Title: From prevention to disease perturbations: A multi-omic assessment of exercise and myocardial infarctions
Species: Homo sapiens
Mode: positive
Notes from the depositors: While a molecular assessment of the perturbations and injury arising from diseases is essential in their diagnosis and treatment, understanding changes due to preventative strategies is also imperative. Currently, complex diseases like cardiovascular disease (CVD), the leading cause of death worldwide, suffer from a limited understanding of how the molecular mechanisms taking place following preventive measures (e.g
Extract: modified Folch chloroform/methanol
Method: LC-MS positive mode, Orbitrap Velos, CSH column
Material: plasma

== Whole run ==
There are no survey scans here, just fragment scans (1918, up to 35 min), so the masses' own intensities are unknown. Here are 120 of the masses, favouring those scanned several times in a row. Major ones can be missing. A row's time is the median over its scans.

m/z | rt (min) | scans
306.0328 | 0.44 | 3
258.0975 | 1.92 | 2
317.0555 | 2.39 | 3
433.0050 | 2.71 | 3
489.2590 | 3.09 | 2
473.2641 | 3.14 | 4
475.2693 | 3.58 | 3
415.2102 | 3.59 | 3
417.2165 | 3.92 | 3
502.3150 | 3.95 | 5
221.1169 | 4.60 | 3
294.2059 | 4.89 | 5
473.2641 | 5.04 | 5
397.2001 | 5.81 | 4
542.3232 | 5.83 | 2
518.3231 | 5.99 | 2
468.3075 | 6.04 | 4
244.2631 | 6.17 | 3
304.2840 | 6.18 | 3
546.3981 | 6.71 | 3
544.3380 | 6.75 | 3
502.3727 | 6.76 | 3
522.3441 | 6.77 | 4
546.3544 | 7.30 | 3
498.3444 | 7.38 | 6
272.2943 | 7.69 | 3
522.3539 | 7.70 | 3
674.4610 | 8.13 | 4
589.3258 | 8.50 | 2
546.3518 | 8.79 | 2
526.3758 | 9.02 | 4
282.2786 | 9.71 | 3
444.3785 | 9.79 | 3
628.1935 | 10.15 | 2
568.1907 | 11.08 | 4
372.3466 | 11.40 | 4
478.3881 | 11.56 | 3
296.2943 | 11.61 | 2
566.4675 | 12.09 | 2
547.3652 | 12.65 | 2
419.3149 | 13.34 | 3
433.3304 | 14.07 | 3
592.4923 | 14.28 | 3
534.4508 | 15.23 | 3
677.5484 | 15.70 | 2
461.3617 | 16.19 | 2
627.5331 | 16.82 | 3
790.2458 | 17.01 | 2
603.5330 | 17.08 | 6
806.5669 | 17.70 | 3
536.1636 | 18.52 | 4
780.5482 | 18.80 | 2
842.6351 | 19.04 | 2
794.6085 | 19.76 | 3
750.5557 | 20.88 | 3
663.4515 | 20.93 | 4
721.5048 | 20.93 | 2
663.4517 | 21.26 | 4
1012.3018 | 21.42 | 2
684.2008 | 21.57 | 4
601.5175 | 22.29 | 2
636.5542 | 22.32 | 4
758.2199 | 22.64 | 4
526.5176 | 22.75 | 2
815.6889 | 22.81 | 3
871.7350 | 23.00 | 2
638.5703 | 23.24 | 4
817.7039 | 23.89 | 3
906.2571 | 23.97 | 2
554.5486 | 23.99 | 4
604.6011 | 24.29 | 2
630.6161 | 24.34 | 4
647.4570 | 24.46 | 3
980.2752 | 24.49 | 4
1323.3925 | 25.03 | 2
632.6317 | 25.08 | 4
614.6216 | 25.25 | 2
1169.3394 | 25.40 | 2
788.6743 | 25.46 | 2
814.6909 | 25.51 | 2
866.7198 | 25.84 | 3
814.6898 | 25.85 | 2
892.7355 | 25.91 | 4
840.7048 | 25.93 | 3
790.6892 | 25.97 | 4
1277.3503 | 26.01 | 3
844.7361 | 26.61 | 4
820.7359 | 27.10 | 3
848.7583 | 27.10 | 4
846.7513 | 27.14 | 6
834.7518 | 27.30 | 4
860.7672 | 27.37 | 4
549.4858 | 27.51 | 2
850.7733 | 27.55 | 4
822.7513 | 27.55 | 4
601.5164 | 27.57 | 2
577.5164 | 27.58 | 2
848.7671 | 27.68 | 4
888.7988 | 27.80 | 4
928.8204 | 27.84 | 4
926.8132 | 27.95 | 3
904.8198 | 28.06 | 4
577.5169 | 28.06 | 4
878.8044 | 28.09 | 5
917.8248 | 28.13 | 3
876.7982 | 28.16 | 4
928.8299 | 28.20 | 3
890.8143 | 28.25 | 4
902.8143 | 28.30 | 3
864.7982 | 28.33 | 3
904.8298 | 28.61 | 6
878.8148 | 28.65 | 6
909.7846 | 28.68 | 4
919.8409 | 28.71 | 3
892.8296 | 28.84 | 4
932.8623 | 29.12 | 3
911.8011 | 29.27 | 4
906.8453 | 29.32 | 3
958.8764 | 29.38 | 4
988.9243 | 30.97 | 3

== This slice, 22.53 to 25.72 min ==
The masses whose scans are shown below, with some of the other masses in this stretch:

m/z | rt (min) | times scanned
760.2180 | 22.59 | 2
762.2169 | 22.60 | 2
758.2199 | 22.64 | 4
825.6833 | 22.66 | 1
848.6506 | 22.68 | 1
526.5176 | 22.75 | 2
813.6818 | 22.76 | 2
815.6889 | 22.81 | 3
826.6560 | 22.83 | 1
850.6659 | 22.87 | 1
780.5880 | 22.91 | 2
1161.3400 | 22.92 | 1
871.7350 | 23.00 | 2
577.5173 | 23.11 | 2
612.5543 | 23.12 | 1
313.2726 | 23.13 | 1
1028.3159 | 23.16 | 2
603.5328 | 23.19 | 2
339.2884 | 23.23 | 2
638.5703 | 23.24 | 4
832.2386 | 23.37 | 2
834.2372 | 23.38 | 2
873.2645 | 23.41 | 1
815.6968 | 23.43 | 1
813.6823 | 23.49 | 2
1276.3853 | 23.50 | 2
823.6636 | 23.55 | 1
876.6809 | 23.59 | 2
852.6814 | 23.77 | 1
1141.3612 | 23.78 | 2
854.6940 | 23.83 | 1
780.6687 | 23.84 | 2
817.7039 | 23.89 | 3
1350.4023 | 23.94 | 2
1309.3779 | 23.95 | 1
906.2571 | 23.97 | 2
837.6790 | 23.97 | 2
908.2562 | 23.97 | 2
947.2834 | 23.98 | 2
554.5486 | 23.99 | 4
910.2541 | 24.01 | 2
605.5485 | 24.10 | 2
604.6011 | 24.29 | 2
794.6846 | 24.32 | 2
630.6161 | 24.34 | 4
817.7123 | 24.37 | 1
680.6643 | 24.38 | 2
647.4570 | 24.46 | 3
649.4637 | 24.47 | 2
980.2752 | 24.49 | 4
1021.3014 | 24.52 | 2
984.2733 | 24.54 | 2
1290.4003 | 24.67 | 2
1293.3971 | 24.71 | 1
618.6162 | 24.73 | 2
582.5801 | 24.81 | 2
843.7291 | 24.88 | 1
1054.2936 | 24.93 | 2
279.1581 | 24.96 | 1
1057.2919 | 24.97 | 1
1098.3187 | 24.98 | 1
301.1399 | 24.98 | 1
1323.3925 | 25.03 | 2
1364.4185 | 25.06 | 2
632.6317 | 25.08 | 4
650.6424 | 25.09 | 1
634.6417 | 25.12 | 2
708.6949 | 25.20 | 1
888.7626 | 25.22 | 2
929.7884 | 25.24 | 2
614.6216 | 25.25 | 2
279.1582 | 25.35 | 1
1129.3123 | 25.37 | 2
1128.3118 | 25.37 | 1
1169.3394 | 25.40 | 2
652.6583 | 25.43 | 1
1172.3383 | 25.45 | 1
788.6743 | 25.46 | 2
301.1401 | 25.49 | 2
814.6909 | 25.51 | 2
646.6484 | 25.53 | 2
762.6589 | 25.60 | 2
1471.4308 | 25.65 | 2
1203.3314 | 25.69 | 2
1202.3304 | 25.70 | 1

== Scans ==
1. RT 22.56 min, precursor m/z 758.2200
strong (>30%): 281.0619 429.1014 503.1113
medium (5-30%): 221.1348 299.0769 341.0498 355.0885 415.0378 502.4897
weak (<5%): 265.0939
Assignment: Reads as siloxane background ion. This scan alone may not settle the call. Estimated probability 0.93.

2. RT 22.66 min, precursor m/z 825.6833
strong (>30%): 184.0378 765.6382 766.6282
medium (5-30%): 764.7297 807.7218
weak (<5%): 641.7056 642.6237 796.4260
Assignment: Composition C48H94N2O6P+; not identified further. This scan alone may not settle the call.

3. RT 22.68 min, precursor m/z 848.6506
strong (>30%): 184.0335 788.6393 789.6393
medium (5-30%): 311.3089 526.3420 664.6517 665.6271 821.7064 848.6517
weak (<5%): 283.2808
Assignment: Tentative composition C50H91NO7P+. This scan alone may not settle the call.

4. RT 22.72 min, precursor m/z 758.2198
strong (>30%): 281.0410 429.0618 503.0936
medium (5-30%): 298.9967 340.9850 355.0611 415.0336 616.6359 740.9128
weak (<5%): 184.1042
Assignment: Reads as siloxane background ion. This scan alone may not settle the call. Estimated probability 0.93.

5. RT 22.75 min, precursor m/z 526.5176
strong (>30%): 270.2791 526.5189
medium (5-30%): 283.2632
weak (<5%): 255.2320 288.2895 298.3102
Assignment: Composition C33H68NO3+; not identified further. Estimated probability 0.99.

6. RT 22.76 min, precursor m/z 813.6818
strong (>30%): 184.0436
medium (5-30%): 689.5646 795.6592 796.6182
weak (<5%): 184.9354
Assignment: Likely the lipid SM 42:2;O2 (C47H93N2O6P, [M+H]+). This scan alone may not settle the call. Estimated probability 0.83.

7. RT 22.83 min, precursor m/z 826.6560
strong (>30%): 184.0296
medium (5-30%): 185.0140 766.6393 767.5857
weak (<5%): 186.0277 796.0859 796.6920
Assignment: Losses from the precursor: C3H9N to 767.5857, C2H4O2 to 766.6393. Tentative composition C48H91NO7P+. What was isolated is the M+2 isotope of that ion.

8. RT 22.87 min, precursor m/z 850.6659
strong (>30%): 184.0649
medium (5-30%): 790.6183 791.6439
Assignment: A weak lead: PC 42:3, C50H94NO8P, [M+H-H2O]+. Estimated probability 0.59.

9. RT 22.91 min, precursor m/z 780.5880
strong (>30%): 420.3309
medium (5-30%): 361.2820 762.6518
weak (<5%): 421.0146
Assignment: Tentative composition C45H83NO7P+.

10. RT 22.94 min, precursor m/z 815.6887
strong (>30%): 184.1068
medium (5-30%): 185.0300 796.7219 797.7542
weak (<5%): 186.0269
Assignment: Tentative composition C47H94N2O6P+. What was isolated is the M+2 isotope of that ion.

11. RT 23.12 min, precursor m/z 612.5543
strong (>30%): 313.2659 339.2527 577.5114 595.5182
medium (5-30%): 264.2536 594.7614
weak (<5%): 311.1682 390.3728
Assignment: Composition C37H74NO5+; not identified further.

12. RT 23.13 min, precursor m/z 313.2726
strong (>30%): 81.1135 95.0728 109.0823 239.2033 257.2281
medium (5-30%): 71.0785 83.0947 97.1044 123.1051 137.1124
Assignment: Tentative composition C19H37O3+. This scan alone may not settle the call. Some main peaks are unassigned, so the spectrum may be mixed.

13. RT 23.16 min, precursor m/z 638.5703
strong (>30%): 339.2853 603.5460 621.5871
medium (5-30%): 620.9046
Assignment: Composition C39H76NO5+; not identified further. This scan alone may not settle the call. Some main peaks are unassigned, so the spectrum may be mixed.

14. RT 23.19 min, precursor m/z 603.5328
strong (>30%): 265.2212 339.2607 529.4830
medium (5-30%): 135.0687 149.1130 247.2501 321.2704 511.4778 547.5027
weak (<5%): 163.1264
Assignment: Tentative composition C39H71O4+. This scan alone may not settle the call. Some main peaks are unassigned, so the spectrum may be mixed.

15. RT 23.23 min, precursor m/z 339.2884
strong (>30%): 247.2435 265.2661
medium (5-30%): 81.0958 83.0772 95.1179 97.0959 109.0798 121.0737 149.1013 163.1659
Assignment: Composition C21H39O3+; not identified further. This scan alone may not settle the call. Some main peaks are unassigned, so the spectrum may be mixed.

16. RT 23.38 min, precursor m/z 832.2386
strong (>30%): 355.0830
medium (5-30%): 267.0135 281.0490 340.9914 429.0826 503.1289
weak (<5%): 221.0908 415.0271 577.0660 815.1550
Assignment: Reads as siloxane background ion. This scan alone may not settle the call. Estimated probability 0.93.

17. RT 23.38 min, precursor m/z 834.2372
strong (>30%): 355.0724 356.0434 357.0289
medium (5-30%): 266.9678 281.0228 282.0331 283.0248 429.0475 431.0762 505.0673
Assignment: Reads as siloxane background ion. This scan alone may not settle the call. Estimated probability 0.93.

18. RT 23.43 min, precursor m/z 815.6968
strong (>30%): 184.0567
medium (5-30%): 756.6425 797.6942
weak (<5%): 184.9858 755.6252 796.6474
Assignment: Composition C47H96N2O6P+; not identified further. This scan alone may not settle the call. Some main peaks are unassigned, so the spectrum may be mixed.

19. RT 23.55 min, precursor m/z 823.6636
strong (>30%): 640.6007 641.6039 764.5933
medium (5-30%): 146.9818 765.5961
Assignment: Losses from the precursor: C3H9N to 764.5933. Likely formula C46H93N2O6P ([M+Na]+, ion C46H93N2NaO6P+). Estimated probability 0.90. Likely class: Sphingolipids.

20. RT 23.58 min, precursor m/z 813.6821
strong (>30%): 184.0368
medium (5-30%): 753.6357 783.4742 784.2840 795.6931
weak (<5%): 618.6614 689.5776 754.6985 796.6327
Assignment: A weak lead: SM 42:2;O2, C47H93N2O6P, [M+H]+. This scan alone may not settle the call. Estimated probability 0.70.

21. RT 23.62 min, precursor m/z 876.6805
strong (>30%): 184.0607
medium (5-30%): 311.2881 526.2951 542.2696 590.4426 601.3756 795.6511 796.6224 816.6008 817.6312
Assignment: Likely the lipid PC O-44:6 (C52H94NO7P, [M+H]+). This scan alone may not settle the call. Estimated probability 0.75.

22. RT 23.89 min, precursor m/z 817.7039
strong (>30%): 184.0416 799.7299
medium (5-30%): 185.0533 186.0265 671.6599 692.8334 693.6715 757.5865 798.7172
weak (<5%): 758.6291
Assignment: Tentative composition C47H96N2O6P+. What was isolated is the M+2 isotope of that ion.

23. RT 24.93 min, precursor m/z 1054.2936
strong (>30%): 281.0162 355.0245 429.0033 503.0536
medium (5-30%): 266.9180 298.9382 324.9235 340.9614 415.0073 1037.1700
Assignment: Reads as siloxane background ion. This scan alone may not settle the call. Estimated probability 0.93.

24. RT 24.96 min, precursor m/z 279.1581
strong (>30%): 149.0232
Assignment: Likely formula C16H22O4 ([M+H]+, ion C16H23O4+). Estimated probability 0.72. Likely class: Benzene and substituted derivatives. This scan alone may not settle the call.
Candidates for C16H22O4 [M+H]+, with the chance of each:
Dibutyl phthalate, CCCCOC(=O)c1ccccc1C(=O)OCCCC 0.25
Diisobutyl phthalate, CC(C)COC(=O)c1ccccc1C(=O)OCC(C)C 0.06
Octyl hydrogen phthalate, CCCCCCCCOC(=O)c1ccccc1C(=O)O 0.05
something else 0.64

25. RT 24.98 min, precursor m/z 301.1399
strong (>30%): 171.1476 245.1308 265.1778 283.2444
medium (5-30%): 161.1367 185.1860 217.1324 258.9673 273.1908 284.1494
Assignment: Composition C16H22NaO4+; not identified further. Another ion of the same compound would help confirm this.

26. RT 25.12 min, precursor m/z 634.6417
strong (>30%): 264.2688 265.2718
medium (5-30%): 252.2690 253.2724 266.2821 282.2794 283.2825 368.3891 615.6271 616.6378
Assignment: Tentative composition C42H82NO2+. What was isolated is the M+2 isotope of that ion.

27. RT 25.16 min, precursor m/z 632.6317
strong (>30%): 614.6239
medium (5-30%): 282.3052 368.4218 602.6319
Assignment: Composition C42H82NO2+; not identified further. Estimated probability 0.95.

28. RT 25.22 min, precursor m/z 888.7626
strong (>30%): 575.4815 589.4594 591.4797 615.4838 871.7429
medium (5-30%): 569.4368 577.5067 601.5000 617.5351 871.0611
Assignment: Tentative composition C55H102NO7+. This scan alone may not settle the call.

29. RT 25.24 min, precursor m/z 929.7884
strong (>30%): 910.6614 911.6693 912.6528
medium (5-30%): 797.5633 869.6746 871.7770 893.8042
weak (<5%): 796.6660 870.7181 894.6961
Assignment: Tentative composition C57H105N2O7+. Another ion of the same compound would help confirm this.

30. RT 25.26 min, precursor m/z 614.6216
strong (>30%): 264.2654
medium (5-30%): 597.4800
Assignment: Tentative composition C42H80NO+. This scan alone may not settle the call. Some main peaks are unassigned, so the spectrum may be mixed.

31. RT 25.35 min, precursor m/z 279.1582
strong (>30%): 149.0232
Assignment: Likely formula C16H22O4 ([M+H]+, ion C16H23O4+). Estimated probability 0.81. Likely class: Benzene and substituted derivatives. This scan alone may not settle the call.
Candidates for C16H22O4 [M+H]+, with the chance of each:
Dibutyl phthalate, CCCCOC(=O)c1ccccc1C(=O)OCCCC 0.25
Diisobutyl phthalate, CC(C)COC(=O)c1ccccc1C(=O)OCC(C)C 0.07
Octyl hydrogen phthalate, CCCCCCCCOC(=O)c1ccccc1C(=O)O 0.05
something else 0.63

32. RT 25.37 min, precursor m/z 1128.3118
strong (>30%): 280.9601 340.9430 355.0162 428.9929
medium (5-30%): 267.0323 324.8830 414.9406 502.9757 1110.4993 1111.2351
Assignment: Reads as siloxane background ion. This scan alone may not settle the call. Estimated probability 0.93.

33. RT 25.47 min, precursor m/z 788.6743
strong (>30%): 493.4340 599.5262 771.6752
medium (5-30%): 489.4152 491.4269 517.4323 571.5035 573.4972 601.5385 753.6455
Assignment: Tentative composition C49H90NO6+. This scan alone may not settle the call. Estimated probability 0.76.

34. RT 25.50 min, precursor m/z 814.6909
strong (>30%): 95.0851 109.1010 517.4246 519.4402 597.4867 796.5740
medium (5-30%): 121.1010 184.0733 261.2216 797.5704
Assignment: [M+NH4]+ of TG 48:5, C51H88O6 (rule-based lipid annotation). Only the total of carbons and double bonds is known.

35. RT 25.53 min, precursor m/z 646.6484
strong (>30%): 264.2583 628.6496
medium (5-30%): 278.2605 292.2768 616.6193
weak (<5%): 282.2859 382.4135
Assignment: Composition C43H84NO2+; not identified further. This scan alone may not settle the call. Some main peaks are unassigned, so the spectrum may be mixed.

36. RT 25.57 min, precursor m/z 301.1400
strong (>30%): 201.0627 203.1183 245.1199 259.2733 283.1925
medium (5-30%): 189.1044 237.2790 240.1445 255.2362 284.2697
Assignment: Tentative composition C16H22NaO4+. This scan alone may not settle the call.

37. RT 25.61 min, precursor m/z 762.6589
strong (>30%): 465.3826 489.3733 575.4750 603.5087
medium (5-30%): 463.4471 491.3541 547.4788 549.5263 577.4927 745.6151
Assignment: Tentative composition C47H88NO6+. Some main peaks are unassigned, so the spectrum may be mixed.

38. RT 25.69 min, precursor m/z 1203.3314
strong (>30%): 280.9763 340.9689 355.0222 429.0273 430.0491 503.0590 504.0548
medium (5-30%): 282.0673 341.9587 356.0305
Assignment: Reads as siloxane background ion. This scan alone may not settle the call. Estimated probability 0.93.

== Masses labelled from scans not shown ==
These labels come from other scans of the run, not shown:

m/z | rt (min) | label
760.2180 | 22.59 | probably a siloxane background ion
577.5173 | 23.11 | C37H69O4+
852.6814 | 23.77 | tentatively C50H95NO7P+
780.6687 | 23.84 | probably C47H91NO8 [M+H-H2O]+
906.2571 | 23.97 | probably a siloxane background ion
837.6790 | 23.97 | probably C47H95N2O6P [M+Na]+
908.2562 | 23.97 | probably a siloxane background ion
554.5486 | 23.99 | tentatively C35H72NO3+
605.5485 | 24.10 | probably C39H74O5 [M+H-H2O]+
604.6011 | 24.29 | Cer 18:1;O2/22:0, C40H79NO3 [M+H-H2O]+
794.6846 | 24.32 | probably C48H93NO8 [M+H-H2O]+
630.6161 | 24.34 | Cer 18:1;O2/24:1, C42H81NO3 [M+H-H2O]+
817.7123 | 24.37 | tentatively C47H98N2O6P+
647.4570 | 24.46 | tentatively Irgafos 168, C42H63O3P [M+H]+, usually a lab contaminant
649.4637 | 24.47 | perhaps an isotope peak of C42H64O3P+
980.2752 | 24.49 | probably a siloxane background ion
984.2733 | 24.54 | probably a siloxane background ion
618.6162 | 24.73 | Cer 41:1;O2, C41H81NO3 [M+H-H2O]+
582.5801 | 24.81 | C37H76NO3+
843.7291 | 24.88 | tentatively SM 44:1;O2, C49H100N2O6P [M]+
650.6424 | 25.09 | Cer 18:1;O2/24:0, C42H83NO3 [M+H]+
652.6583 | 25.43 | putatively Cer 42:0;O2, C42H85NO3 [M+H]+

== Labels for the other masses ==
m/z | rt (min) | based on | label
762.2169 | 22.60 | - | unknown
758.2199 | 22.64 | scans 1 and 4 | probably a siloxane background ion
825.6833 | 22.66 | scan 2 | probably C48H94N2O6P+
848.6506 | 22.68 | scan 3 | tentatively C50H91NO7P+
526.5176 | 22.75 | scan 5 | C33H68NO3+
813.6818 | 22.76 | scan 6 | likely SM 42:2;O2, C47H93N2O6P [M+H]+
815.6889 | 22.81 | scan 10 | perhaps an isotope peak of C47H94N2O6P+
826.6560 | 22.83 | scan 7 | perhaps an isotope peak of C48H91NO7P+
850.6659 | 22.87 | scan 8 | tentatively PC 42:3, C50H94NO8P [M+H-H2O]+
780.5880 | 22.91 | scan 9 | tentatively C45H83NO7P+
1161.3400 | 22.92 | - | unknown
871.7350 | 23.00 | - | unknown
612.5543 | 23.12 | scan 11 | probably C37H74NO5+
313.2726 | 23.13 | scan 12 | tentatively C19H37O3+ (the spectrum may be mixed)
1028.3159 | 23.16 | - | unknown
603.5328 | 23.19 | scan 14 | tentatively C39H71O4+ (the spectrum may be mixed)
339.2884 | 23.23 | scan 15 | probably C21H39O3+ (the spectrum may be mixed)
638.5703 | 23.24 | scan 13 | probably C39H76NO5+ (the spectrum may be mixed)
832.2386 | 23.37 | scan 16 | probably a siloxane background ion
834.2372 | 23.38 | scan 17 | probably a siloxane background ion
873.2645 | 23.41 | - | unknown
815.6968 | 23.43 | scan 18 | probably C47H96N2O6P+ (the spectrum may be mixed)
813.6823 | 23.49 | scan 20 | tentatively SM 42:2;O2, C47H93N2O6P [M+H]+
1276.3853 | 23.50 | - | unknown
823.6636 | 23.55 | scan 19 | probably C46H93N2O6P [M+Na]+
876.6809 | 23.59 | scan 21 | likely PC O-44:6, C52H94NO7P [M+H]+
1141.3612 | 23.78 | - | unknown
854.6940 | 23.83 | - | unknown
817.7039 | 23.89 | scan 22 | perhaps an isotope peak of C47H96N2O6P+
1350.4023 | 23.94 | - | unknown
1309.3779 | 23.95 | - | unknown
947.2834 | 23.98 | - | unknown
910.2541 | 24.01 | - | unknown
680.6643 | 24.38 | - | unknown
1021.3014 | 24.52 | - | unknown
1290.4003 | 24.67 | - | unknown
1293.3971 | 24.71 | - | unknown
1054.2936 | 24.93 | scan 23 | probably a siloxane background ion
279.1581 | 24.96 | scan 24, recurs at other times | probably C16H22O4 [M+H]+ (perhaps background, or a peak's tail)
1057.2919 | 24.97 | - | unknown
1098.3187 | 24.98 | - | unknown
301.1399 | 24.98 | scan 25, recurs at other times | probably C16H22NaO4+ (perhaps background, or a peak's tail)
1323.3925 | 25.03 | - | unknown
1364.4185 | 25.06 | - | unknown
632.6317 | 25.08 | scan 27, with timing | probably [M+H-H2O]+ of the molecule that gives 650.6424 (Cer 18:1;O2/24:0)
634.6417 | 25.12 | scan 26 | perhaps an isotope peak of C42H82NO2+
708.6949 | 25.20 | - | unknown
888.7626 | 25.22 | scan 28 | tentatively C55H102NO7+
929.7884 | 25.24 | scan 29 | tentatively C57H105N2O7+
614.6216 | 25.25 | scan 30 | tentatively C42H80NO+ (the spectrum may be mixed)
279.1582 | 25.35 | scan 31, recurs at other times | probably C16H22O4 [M+H]+ (perhaps background, or a peak's tail)
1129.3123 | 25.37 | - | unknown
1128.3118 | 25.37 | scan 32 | probably a siloxane background ion
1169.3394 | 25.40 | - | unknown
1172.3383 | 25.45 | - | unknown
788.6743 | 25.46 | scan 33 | tentatively C49H90NO6+
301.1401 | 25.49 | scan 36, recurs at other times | tentatively C16H22NaO4+ (perhaps background, or a peak's tail)
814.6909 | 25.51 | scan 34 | TG 48:5, C51H88O6 [M+NH4]+
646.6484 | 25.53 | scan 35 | probably C43H84NO2+ (the spectrum may be mixed)
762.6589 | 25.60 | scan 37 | tentatively C47H88NO6+ (the spectrum may be mixed)
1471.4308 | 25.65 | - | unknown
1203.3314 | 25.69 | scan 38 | probably a siloxane background ion
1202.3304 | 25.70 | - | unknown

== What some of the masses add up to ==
- At 25.09 min, 2 masses probably come from one molecule, Cer 18:1;O2/24:0 (C42H83NO3): 650.6424 [M+H]+ and 632.6317 [M+H-H2O]+.